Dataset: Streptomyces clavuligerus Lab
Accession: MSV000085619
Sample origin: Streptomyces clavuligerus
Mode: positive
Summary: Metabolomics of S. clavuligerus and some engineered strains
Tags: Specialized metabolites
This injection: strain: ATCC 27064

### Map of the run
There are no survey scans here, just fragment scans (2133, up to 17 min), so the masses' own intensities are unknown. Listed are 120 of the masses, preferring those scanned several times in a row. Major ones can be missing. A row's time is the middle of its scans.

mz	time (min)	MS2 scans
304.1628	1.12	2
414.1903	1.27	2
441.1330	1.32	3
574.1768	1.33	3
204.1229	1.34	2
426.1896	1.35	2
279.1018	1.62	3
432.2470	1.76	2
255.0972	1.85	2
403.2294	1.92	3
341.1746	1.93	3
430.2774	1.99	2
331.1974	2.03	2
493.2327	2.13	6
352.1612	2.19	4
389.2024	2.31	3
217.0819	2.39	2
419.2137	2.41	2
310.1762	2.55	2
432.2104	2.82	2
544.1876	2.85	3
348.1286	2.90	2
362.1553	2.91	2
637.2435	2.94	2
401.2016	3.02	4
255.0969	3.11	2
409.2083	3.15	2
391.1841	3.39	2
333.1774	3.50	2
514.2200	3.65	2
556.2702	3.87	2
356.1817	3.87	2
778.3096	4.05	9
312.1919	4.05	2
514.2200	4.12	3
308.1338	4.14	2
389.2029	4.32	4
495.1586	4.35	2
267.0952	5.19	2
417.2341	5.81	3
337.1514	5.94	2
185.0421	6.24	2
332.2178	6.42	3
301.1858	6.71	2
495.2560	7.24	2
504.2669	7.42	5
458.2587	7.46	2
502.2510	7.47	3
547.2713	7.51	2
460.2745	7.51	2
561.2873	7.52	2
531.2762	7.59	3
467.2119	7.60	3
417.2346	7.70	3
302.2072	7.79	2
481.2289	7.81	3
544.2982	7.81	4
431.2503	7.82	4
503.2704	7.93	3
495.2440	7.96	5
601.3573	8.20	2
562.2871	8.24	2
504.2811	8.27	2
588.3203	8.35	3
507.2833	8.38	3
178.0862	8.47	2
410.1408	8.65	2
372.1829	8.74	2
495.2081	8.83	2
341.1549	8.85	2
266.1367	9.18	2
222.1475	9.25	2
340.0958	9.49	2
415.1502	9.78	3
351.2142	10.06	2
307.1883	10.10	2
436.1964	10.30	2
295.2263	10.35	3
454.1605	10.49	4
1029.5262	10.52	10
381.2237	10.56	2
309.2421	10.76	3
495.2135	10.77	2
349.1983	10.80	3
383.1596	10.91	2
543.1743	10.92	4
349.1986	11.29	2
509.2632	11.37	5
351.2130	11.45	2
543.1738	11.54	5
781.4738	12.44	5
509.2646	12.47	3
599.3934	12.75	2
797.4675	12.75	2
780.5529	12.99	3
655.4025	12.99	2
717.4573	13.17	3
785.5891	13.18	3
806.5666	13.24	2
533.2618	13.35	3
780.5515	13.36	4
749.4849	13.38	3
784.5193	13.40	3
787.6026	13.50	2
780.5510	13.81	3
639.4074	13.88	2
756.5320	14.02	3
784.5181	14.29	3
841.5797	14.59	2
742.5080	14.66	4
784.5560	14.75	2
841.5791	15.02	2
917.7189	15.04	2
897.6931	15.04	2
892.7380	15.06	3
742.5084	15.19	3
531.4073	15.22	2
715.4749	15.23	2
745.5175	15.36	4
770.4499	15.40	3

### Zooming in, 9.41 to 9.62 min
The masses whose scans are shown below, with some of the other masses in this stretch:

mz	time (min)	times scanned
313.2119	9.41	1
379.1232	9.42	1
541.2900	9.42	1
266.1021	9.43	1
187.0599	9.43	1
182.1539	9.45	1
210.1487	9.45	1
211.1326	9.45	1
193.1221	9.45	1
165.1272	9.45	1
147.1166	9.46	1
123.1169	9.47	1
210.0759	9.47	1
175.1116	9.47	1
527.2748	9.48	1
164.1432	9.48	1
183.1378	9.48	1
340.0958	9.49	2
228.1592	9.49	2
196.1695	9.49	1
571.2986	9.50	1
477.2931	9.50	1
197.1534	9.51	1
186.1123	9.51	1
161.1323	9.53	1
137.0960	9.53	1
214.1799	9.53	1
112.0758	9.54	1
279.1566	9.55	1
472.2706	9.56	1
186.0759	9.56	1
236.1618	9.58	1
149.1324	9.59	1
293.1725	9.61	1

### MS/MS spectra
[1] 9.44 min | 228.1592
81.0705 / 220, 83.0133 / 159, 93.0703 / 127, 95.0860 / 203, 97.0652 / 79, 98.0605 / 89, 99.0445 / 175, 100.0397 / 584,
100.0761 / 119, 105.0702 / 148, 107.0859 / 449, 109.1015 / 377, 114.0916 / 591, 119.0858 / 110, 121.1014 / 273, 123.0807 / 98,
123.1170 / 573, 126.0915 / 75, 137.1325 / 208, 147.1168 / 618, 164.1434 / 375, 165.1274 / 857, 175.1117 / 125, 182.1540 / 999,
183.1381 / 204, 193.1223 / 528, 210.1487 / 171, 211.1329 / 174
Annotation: The ion is C12H22NO3+. Estimated probability 1.00.
Annotated peaks:
211.1329 C12H19O3+ loss of NH3
210.1487 C12H20NO2+ loss of H2O
193.1223 C12H17O2+ loss of H2O + NH3
183.1381 C11H19O2+ loss of CH3NO
182.1540 C11H20NO+ loss of CH2O2
175.1117 C12H15O+ loss of 2 H2O + NH3
165.1274 C11H17O+ loss of CH5NO2
164.1434 C11H18N+ loss of CH2O2 + H2O
147.1168 C11H15+
137.1325 C10H17+ loss of C2H5NO3
126.0915 C7H12NO+ loss of C5H10O2
123.1170 C9H15+ loss of C3H7NO3
123.0807 C8H11O+ loss of C4H11NO2
121.1014 C9H13+ loss of C3H9NO3
119.0858 C9H11+
114.0916 C6H12NO+ loss of C6H10O2
109.1015 C8H13+ loss of C4H9NO3
107.0859 C8H11+ loss of C4H11NO3
105.0702 C8H9+
100.0761 C5H10NO+ loss of C7H12O2
100.0397 C4H6NO2+ loss of C8H16O
99.0445 C5H7O2+ loss of C7H15NO
98.0605 C5H8NO+ loss of C7H14O2
97.0652 C6H9O+ loss of C6H13NO2
95.0860 C7H11+ loss of C5H11NO3
93.0703 C7H9+ loss of C5H13NO3
83.0133 C4H3O2+ loss of C8H19NO
81.0705 C6H9+ loss of C6H13NO3

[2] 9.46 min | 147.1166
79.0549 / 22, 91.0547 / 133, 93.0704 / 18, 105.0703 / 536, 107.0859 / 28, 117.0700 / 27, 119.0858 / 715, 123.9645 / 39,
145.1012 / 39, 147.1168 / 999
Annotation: The ion is C11H15+. Estimated probability 1.00.
Annotated peaks:
147.1168 C11H15+ precursor
119.0858 C9H11+ loss of C2H4
105.0703 C8H9+ loss of C3H6
91.0547 C7H7+ loss of C4H8

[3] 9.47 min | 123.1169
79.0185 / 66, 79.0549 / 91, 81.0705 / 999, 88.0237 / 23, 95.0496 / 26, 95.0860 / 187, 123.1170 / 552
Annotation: The ion is C9H15+. Estimated probability 1.00.
Annotated peaks:
123.1170 C9H15+ precursor
95.0860 C7H11+ loss of C2H4
81.0705 C6H9+ loss of C3H6
79.0549 C6H7+ loss of C3H8

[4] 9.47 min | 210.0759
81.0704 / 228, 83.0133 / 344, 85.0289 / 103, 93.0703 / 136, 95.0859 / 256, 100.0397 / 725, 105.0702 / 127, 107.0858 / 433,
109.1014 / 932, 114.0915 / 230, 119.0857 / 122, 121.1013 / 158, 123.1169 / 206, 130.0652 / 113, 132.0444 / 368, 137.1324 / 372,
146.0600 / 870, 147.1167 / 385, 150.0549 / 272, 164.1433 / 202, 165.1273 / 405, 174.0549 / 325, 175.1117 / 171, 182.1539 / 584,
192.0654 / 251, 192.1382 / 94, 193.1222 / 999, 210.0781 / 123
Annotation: C10H12NO4+; most likely C10H11NO4 as [M+H]+. No structure assigned. Estimated probability 0.85.
Annotated peaks:
210.0781 C10H12NO4+ precursor
192.0654 C10H10NO3+ loss of H2O
174.0549 C10H8NO2+ loss of 2 H2O
150.0549 C8H8NO2+ loss of C2H4O2
146.0600 C9H8NO+ loss of CH2O2 + H2O
132.0444 C8H6NO+ loss of C2H6O3
130.0652 C9H8N+ loss of CH4O4
119.0857 C9H11+ loss of CHNO4
107.0858 C8H11+ loss of C2HNO4
105.0702 C8H9+ loss of C2H3NO4
100.0397 C4H6NO2+ loss of C6H6O2
95.0859 C7H11+ loss of C3HNO4
93.0703 C7H9+ loss of C3H3NO4
85.0289 C4H5O2+ loss of C6H7NO2
83.0133 C4H3O2+ loss of C6H9NO2
81.0704 C6H9+ loss of C4H3NO4

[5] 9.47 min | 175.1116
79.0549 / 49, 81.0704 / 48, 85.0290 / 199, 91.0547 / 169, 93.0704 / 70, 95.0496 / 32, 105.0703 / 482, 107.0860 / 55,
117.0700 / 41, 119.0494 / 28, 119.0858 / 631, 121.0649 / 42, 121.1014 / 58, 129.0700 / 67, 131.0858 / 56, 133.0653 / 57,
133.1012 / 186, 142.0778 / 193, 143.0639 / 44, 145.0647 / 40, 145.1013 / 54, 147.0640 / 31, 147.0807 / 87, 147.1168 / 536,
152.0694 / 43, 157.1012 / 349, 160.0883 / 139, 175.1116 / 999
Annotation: The ion is C12H15O+. Estimated probability 1.00.
Annotated peaks:
175.1116 C12H15O+ precursor
160.0883 C11H12O+•
157.1012 C12H13+ loss of H2O
147.1168 C11H15+ loss of CO
147.0807 C10H11O+ loss of C2H4
145.1013 C11H13+ loss of CH2O
145.0647 C10H9O+ loss of C2H6
142.0778 C11H10+•
133.1012 C10H13+ loss of C2H2O
133.0653 C9H9O+ loss of C3H6
131.0858 C10H11+ loss of C2H4O
129.0700 C10H9+ loss of C2H6O
121.1014 C9H13+ loss of C3H2O
121.0649 C8H9O+ loss of C4H6
119.0858 C9H11+ loss of C3H4O
119.0494 C8H7O+ loss of C4H8
117.0700 C9H9+ loss of C3H6O
107.0860 C8H11+ loss of C4H4O
105.0703 C8H9+ loss of C4H6O
95.0496 C6H7O+ loss of C6H8
93.0704 C7H9+ loss of C5H6O
91.0547 C7H7+ loss of C5H8O
81.0704 C6H9+ loss of C6H6O
79.0549 C6H7+ loss of C6H8O

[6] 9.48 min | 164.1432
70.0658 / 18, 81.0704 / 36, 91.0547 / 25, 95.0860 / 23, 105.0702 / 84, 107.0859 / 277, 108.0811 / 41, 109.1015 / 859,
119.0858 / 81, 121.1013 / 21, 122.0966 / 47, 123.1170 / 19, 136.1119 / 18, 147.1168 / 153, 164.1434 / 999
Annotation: The ion is C11H18N+. Estimated probability 0.99.
Annotated peaks:
164.1434 C11H18N+ precursor
147.1168 C11H15+ loss of NH3
122.0966 C8H12N+ loss of C3H6
119.0858 C9H11+ loss of C2H7N
109.1015 C8H13+ loss of C3H5N
108.0811 C7H10N+ loss of C4H8
107.0859 C8H11+ loss of C3H7N
105.0702 C8H9+ loss of C3H9N
81.0704 C6H9+ loss of C5H9N

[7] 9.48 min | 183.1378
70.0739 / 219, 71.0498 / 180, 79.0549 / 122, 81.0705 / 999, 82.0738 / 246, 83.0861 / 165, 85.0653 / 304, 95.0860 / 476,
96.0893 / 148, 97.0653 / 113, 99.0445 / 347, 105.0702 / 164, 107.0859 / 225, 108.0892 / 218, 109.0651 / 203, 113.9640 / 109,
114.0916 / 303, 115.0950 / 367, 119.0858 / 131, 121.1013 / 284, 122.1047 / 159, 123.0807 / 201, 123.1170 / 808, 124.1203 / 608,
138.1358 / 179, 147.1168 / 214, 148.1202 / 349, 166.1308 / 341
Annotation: C11H19O2+; most likely C11H18O2 as [M+H]+. No structure assigned. Estimated probability 0.77.
Annotated peaks:
147.1168 C11H15+ loss of 2 H2O
123.1170 C9H15+ loss of C2H4O2
123.0807 C8H11O+ loss of C3H8O
121.1013 C9H13+ loss of C2H6O2
119.0858 C9H11+
109.0651 C7H9O+ loss of C4H10O
107.0859 C8H11+ loss of C3H8O2
105.0702 C8H9+
99.0445 C5H7O2+ loss of C6H12
97.0653 C6H9O+ loss of C5H10O
95.0860 C7H11+ loss of C4H8O2
85.0653 C5H9O+ loss of C6H10O
83.0861 C6H11+ loss of C5H8O2
81.0705 C6H9+ loss of C5H10O2
79.0549 C6H7+ loss of C5H12O2
71.0498 C4H7O+ loss of C7H12O

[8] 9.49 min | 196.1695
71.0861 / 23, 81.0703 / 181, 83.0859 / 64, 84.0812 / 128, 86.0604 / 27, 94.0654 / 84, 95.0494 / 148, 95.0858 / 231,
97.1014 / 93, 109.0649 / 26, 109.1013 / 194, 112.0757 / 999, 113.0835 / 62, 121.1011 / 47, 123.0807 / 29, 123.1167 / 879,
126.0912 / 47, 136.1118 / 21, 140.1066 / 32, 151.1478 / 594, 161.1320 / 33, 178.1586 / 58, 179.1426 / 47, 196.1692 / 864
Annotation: The ion is C12H22NO+. Estimated probability 1.00.
Annotated peaks:
196.1692 C12H22NO+ precursor
179.1426 C12H19O+ loss of NH3
178.1586 C12H20N+ loss of H2O
151.1478 C11H19+ loss of CH3NO
126.0912 C7H12NO+ loss of C5H10
123.1167 C9H15+ loss of C3H7NO
121.1011 C9H13+ loss of C3H9NO
112.0757 C6H10NO+ loss of C6H12
109.1013 C8H13+ loss of C4H9NO
97.1014 C7H13+ loss of C5H9NO
95.0858 C7H11+ loss of C5H11NO
95.0494 C6H7O+ loss of C6H15N
94.0654 C6H8N+ loss of C6H14O
84.0812 C5H10N+ loss of C7H12O
83.0859 C6H11+ loss of C6H11NO
81.0703 C6H9+ loss of C6H13NO

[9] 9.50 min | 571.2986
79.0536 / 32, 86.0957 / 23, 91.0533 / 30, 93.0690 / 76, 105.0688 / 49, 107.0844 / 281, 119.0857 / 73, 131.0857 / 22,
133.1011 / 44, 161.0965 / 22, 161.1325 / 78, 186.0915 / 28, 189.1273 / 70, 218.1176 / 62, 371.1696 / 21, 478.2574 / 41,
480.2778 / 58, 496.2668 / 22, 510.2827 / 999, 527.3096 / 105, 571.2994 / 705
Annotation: [M+Na]+ of C29H44N2O8; a weak lead is COC1CCC=C(C)C(=O)Nc2cc(O)c(C)c(c2)C(O)C(C)CC(OC)C(O)C(C)C=C(C)C1OC(N)=O or something close to it. Estimated probability 0.51.
Annotated peaks:
571.2994 C29H44N2NaO8+ precursor
527.3096 C28H44N2NaO6+ loss of CO2
510.2827 C28H41NNaO6+ loss of CH3NO2
478.2574 C27H37NNaO5+ loss of C2H7NO3
218.1176 C13H16NO2+
189.1273 C13H17O+
161.1325 C12H17+
133.1011 C10H13+
119.0857 C9H11+

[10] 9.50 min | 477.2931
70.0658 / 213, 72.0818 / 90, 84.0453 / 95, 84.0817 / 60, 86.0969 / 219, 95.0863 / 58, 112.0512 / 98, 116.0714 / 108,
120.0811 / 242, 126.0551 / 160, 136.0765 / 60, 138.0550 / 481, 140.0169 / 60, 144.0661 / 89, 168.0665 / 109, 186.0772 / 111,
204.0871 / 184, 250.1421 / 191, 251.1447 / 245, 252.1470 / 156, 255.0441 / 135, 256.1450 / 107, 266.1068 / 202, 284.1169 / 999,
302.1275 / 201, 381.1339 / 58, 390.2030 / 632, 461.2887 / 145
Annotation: Fragments with one fitting formula: 144.0661 C6H10NO3+, 138.0550 C7H8NO2+, 136.0765 C8H10NO+, 126.0551 C6H8NO2+, 120.0811 C8H10N+, 112.0512 C4H6N3O+, 86.0969 C5H12N+. Commonly read as 120.0811 (phenylalanine immonium), 86.0969 (leucine or isoleucine immonium), though other structures fit.

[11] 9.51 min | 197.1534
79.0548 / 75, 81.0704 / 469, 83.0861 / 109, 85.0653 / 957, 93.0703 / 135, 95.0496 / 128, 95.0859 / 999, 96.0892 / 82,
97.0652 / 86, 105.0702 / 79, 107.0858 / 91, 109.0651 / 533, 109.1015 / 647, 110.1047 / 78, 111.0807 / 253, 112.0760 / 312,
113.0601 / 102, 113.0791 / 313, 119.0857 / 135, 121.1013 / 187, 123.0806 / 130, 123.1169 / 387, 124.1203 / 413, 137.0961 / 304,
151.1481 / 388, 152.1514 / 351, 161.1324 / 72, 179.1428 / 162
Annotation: The ion is C12H21O2+. Estimated probability 1.00.
Annotated peaks:
179.1428 C12H19O+ loss of H2O
161.1324 C12H17+ loss of 2 H2O
151.1481 C11H19+ loss of CH2O2
137.0961 C9H13O+ loss of C3H8O
123.1169 C9H15+ loss of C3H6O2
123.0806 C8H11O+ loss of C4H10O
121.1013 C9H13+ loss of C3H8O2
119.0857 C9H11+
113.0601 C6H9O2+ loss of C6H12
111.0807 C7H11O+ loss of C5H10O
109.1015 C8H13+ loss of C4H8O2
109.0651 C7H9O+ loss of C5H12O
107.0858 C8H11+ loss of C4H10O2
105.0702 C8H9+
97.0652 C6H9O+ loss of C6H12O
95.0859 C7H11+ loss of C5H10O2
95.0496 C6H7O+ loss of C6H14O
93.0703 C7H9+ loss of C5H12O2
85.0653 C5H9O+ loss of C7H12O
83.0861 C6H11+ loss of C6H10O2
81.0704 C6H9+ loss of C6H12O2
79.0548 C6H7+ loss of C6H14O2

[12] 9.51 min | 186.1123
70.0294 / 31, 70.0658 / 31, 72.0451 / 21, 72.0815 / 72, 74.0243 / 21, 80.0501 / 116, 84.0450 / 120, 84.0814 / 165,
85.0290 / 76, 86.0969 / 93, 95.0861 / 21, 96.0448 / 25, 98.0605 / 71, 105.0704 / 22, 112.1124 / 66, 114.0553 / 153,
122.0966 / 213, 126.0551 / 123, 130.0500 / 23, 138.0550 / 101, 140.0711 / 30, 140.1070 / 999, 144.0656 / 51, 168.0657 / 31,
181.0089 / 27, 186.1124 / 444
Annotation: The ion is C9H16NO3+. Estimated probability 1.00.
Annotated peaks:
186.1124 C9H16NO3+ precursor
144.0656 C6H10NO3+ loss of C3H6
140.1070 C8H14NO+ loss of CH2O2
138.0550 C7H8NO2+
126.0551 C6H8NO2+ loss of C3H8O
122.0966 C8H12N+ loss of CH2O2 + H2O
114.0553 C5H8NO2+ loss of C4H8O
112.1124 C7H14N+ loss of C2H2O3
98.0605 C5H8NO+ loss of C4H8O2
86.0969 C5H12N+ loss of C4H4O3
85.0290 C4H5O2+ loss of C5H11NO
84.0814 C5H10N+ loss of C4H6O3
84.0450 C4H6NO+ loss of C5H10O2
80.0501 C5H6N+ loss of C4H10O3
72.0815 C4H10N+ loss of C5H6O3

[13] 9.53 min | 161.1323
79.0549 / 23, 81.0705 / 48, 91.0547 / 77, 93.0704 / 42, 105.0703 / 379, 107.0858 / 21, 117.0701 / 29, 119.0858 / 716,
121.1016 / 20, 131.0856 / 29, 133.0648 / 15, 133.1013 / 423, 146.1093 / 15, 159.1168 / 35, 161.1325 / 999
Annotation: The ion is C12H17+. Estimated probability 0.99.
Annotated peaks:
161.1325 C12H17+ precursor
133.1013 C10H13+ loss of C2H4
131.0856 C10H11+ loss of C2H6
119.0858 C9H11+ loss of C3H6
117.0701 C9H9+ loss of C3H8
105.0703 C8H9+ loss of C4H8
93.0704 C7H9+ loss of C5H8
91.0547 C7H7+ loss of C5H10
81.0705 C6H9+ loss of C6H8

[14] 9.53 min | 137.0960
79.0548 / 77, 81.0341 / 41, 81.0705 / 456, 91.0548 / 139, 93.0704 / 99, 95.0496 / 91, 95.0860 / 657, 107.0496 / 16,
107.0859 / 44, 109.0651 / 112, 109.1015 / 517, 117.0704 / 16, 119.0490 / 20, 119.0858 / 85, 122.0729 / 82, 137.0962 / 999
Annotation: The ion is C9H13O+. Estimated probability 1.00.
Annotated peaks:
137.0962 C9H13O+ precursor
122.0729 C8H10O+•
119.0858 C9H11+ loss of H2O
109.1015 C8H13+ loss of CO
109.0651 C7H9O+ loss of C2H4
107.0859 C8H11+ loss of CH2O
95.0860 C7H11+ loss of C2H2O
95.0496 C6H7O+ loss of C3H6
93.0704 C7H9+ loss of C2H4O
91.0548 C7H7+ loss of C2H6O
81.0705 C6H9+ loss of C3H4O
81.0341 C5H5O+ loss of C4H8
79.0548 C6H7+ loss of C3H6O

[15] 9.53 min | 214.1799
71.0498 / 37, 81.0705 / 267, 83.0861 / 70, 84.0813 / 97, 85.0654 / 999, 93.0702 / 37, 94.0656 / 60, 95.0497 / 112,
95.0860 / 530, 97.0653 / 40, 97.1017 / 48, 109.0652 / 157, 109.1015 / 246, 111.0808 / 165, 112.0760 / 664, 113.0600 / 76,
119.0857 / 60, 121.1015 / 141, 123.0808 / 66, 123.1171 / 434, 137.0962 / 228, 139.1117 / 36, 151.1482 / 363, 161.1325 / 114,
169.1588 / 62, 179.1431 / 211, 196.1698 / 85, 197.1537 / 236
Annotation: The ion is C12H24NO2+. Estimated probability 0.98.
Annotated peaks:
197.1537 C12H21O2+ loss of NH3
196.1698 C12H22NO+ loss of H2O
179.1431 C12H19O+ loss of H2O + NH3
169.1588 C11H21O+ loss of CH3NO
161.1325 C12H17+ loss of 2 H2O + NH3
151.1482 C11H19+ loss of CH5NO2
137.0962 C9H13O+
123.1171 C9H15+ loss of C3H9NO2
121.1015 C9H13+
119.0857 C9H11+
113.0600 C6H9O2+ loss of C6H15N
112.0760 C6H10NO+ loss of C6H14O
111.0808 C7H11O+ loss of C5H13NO
109.1015 C8H13+ loss of C4H11NO2
109.0652 C7H9O+
97.1017 C7H13+ loss of C5H11NO2
95.0860 C7H11+ loss of C5H13NO2
95.0497 C6H7O+
94.0656 C6H8N+
85.0654 C5H9O+ loss of C7H15NO
84.0813 C5H10N+ loss of C7H14O2
83.0861 C6H11+ loss of C6H13NO2
81.0705 C6H9+ loss of C6H15NO2

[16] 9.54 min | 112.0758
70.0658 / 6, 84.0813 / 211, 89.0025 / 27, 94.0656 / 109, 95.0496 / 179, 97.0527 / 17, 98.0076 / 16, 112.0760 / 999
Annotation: The ion is C6H10NO+. Estimated probability 1.00.
Annotated peaks:
112.0760 C6H10NO+ precursor
95.0496 C6H7O+ loss of NH3
94.0656 C6H8N+ loss of H2O
84.0813 C5H10N+ loss of CO

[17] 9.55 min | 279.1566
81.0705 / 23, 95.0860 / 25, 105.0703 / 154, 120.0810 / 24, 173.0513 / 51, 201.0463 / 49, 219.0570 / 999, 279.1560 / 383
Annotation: Ion formula probably C14H24NaO4+. A better scan would help confirm this.

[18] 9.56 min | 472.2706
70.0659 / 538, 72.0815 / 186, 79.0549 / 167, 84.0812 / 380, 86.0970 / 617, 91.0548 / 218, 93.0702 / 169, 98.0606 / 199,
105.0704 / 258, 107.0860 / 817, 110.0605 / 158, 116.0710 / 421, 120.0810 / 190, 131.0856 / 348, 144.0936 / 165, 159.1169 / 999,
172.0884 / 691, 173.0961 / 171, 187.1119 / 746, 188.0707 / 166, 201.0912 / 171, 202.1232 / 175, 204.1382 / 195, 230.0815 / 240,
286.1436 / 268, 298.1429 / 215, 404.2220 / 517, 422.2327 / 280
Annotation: The ion is C27H38NO6+. Estimated probability 0.97.
Annotated peaks:
422.2327 C26H32NO4+
404.2220 C26H30NO3+
286.1436 C17H20NO3+ loss of C10H18O3
230.0815 C13H12NO3+
204.1382 C13H18NO+
202.1232 C13H16NO+
201.0912 C13H13O2+
188.0707 C11H10NO2+
187.1119 C13H15O+
173.0961 C12H13O+
172.0884 C12H12O+•
159.1169 C12H15+
144.0936 C11H12+•
131.0856 C10H11+
120.0810 C8H10N+
116.0710 C5H10NO2+
110.0605 C6H8NO+
107.0860 C8H11+
105.0704 C8H9+
98.0606 C5H8NO+
93.0702 C7H9+
91.0548 C7H7+
86.0970 C5H12N+
84.0812 C5H10N+
79.0549 C6H7+
72.0815 C4H10N+
70.0659 C4H8N+

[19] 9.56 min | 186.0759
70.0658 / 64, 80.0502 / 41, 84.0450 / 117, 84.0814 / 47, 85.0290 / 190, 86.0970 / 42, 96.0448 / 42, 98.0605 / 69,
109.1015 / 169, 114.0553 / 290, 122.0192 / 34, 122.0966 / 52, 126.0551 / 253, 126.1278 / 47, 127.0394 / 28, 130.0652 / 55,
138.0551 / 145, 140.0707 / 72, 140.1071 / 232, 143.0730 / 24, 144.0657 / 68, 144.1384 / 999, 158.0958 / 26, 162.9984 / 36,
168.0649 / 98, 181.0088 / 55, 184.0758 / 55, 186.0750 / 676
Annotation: C8H12NO4+; most likely C8H11NO4 as [M+H]+. No structure assigned.

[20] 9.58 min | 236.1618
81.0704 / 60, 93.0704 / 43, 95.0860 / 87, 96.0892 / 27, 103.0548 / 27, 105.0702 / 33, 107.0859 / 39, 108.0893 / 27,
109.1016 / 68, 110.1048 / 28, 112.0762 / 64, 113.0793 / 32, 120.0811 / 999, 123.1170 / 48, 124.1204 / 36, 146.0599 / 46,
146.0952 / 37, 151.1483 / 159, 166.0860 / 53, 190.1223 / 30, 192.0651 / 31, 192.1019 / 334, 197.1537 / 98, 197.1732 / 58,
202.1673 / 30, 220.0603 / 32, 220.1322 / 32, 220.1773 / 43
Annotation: C12H23NNaO2+; most likely C12H23NO2 as [M+Na]+. No structure assigned. Another ion of the same compound would help confirm this. Estimated probability 0.85.
Annotated peaks:
197.1537 C12H21O2+ loss of H2NNa
151.1483 C11H19+ loss of CH4NNaO2
123.1170 C9H15+ loss of C3H8NNaO2
120.0811 C8H10N+
112.0762 C6H10NO+ loss of C6H13NaO
109.1016 C8H13+ loss of C4H10NNaO2
95.0860 C7H11+ loss of C5H12NNaO2
93.0704 C7H9+
81.0704 C6H9+ loss of C6H14NNaO2

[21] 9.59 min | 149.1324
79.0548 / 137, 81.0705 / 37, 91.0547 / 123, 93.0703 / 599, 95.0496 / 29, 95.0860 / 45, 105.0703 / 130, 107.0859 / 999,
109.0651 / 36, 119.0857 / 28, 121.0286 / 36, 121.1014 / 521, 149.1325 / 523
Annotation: The ion is C11H17+. Estimated probability 1.00.
Annotated peaks:
149.1325 C11H17+ precursor
121.1014 C9H13+ loss of C2H4
107.0859 C8H11+ loss of C3H6
105.0703 C8H9+ loss of C3H8
95.0860 C7H11+ loss of C4H6
93.0703 C7H9+ loss of C4H8
91.0547 C7H7+ loss of C4H10
79.0548 C6H7+ loss of C5H10

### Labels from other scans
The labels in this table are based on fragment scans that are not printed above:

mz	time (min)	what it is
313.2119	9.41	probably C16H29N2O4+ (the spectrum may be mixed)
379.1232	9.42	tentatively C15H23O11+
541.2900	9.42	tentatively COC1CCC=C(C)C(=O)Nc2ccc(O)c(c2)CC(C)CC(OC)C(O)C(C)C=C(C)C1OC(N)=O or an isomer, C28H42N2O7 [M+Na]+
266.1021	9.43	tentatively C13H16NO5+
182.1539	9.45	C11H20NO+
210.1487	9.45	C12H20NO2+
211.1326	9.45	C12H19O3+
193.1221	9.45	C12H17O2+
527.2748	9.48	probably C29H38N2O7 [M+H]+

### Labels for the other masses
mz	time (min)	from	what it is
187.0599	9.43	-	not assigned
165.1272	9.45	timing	probably [M+H-H2O]+ of the molecule that gives 183.1378 (C11H18O2)
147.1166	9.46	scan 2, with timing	probably [M+H-2H2O]+ of the molecule that gives 183.1378 (C11H18O2)
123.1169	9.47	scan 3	C9H15+
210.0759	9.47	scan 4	probably C10H11NO4 [M+H]+
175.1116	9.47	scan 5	C12H15O+
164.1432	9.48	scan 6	C11H18N+
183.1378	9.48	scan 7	probably C11H18O2 [M+H]+
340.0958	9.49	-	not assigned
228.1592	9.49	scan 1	C12H22NO3+
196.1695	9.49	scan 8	C12H22NO+
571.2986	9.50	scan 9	tentatively COC1CCC=C(C)C(=O)Nc2cc(O)c(C)c(c2)C(O)C(C)CC(OC)C(O)C(C)C=C(C)C1OC(N)=O or an isomer, C29H44N2O8 [M+Na]+
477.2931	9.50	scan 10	not assigned
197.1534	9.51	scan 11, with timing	probably [M+H-NH3]+ of the molecule that gives 236.1618 (C12H23NO2)
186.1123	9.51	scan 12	C9H16NO3+
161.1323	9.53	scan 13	C12H17+
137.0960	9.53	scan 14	C9H13O+
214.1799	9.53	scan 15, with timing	probably [M+H]+ of the molecule that gives 236.1618 (C12H23NO2)
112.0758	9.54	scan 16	C6H10NO+
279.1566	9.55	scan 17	tentatively C14H24NaO4+
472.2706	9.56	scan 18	C27H38NO6+
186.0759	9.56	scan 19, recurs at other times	probably C8H11NO4 [M+H]+ (perhaps background, or a peak's tail)
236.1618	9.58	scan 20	probably C12H23NO2 [M+Na]+
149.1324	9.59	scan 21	C11H17+
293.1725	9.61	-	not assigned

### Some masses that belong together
- At 9.48 min, 3 masses probably come from one molecule, C11H18O2: 183.1378 [M+H]+, 165.1272 [M+H-H2O]+ and 147.1166 [M+H-2H2O]+.
- At 9.58 min, 3 masses probably come from one molecule, C12H23NO2: 236.1618 [M+Na]+, 214.1799 [M+H]+ and 197.1534 [M+H-NH3]+.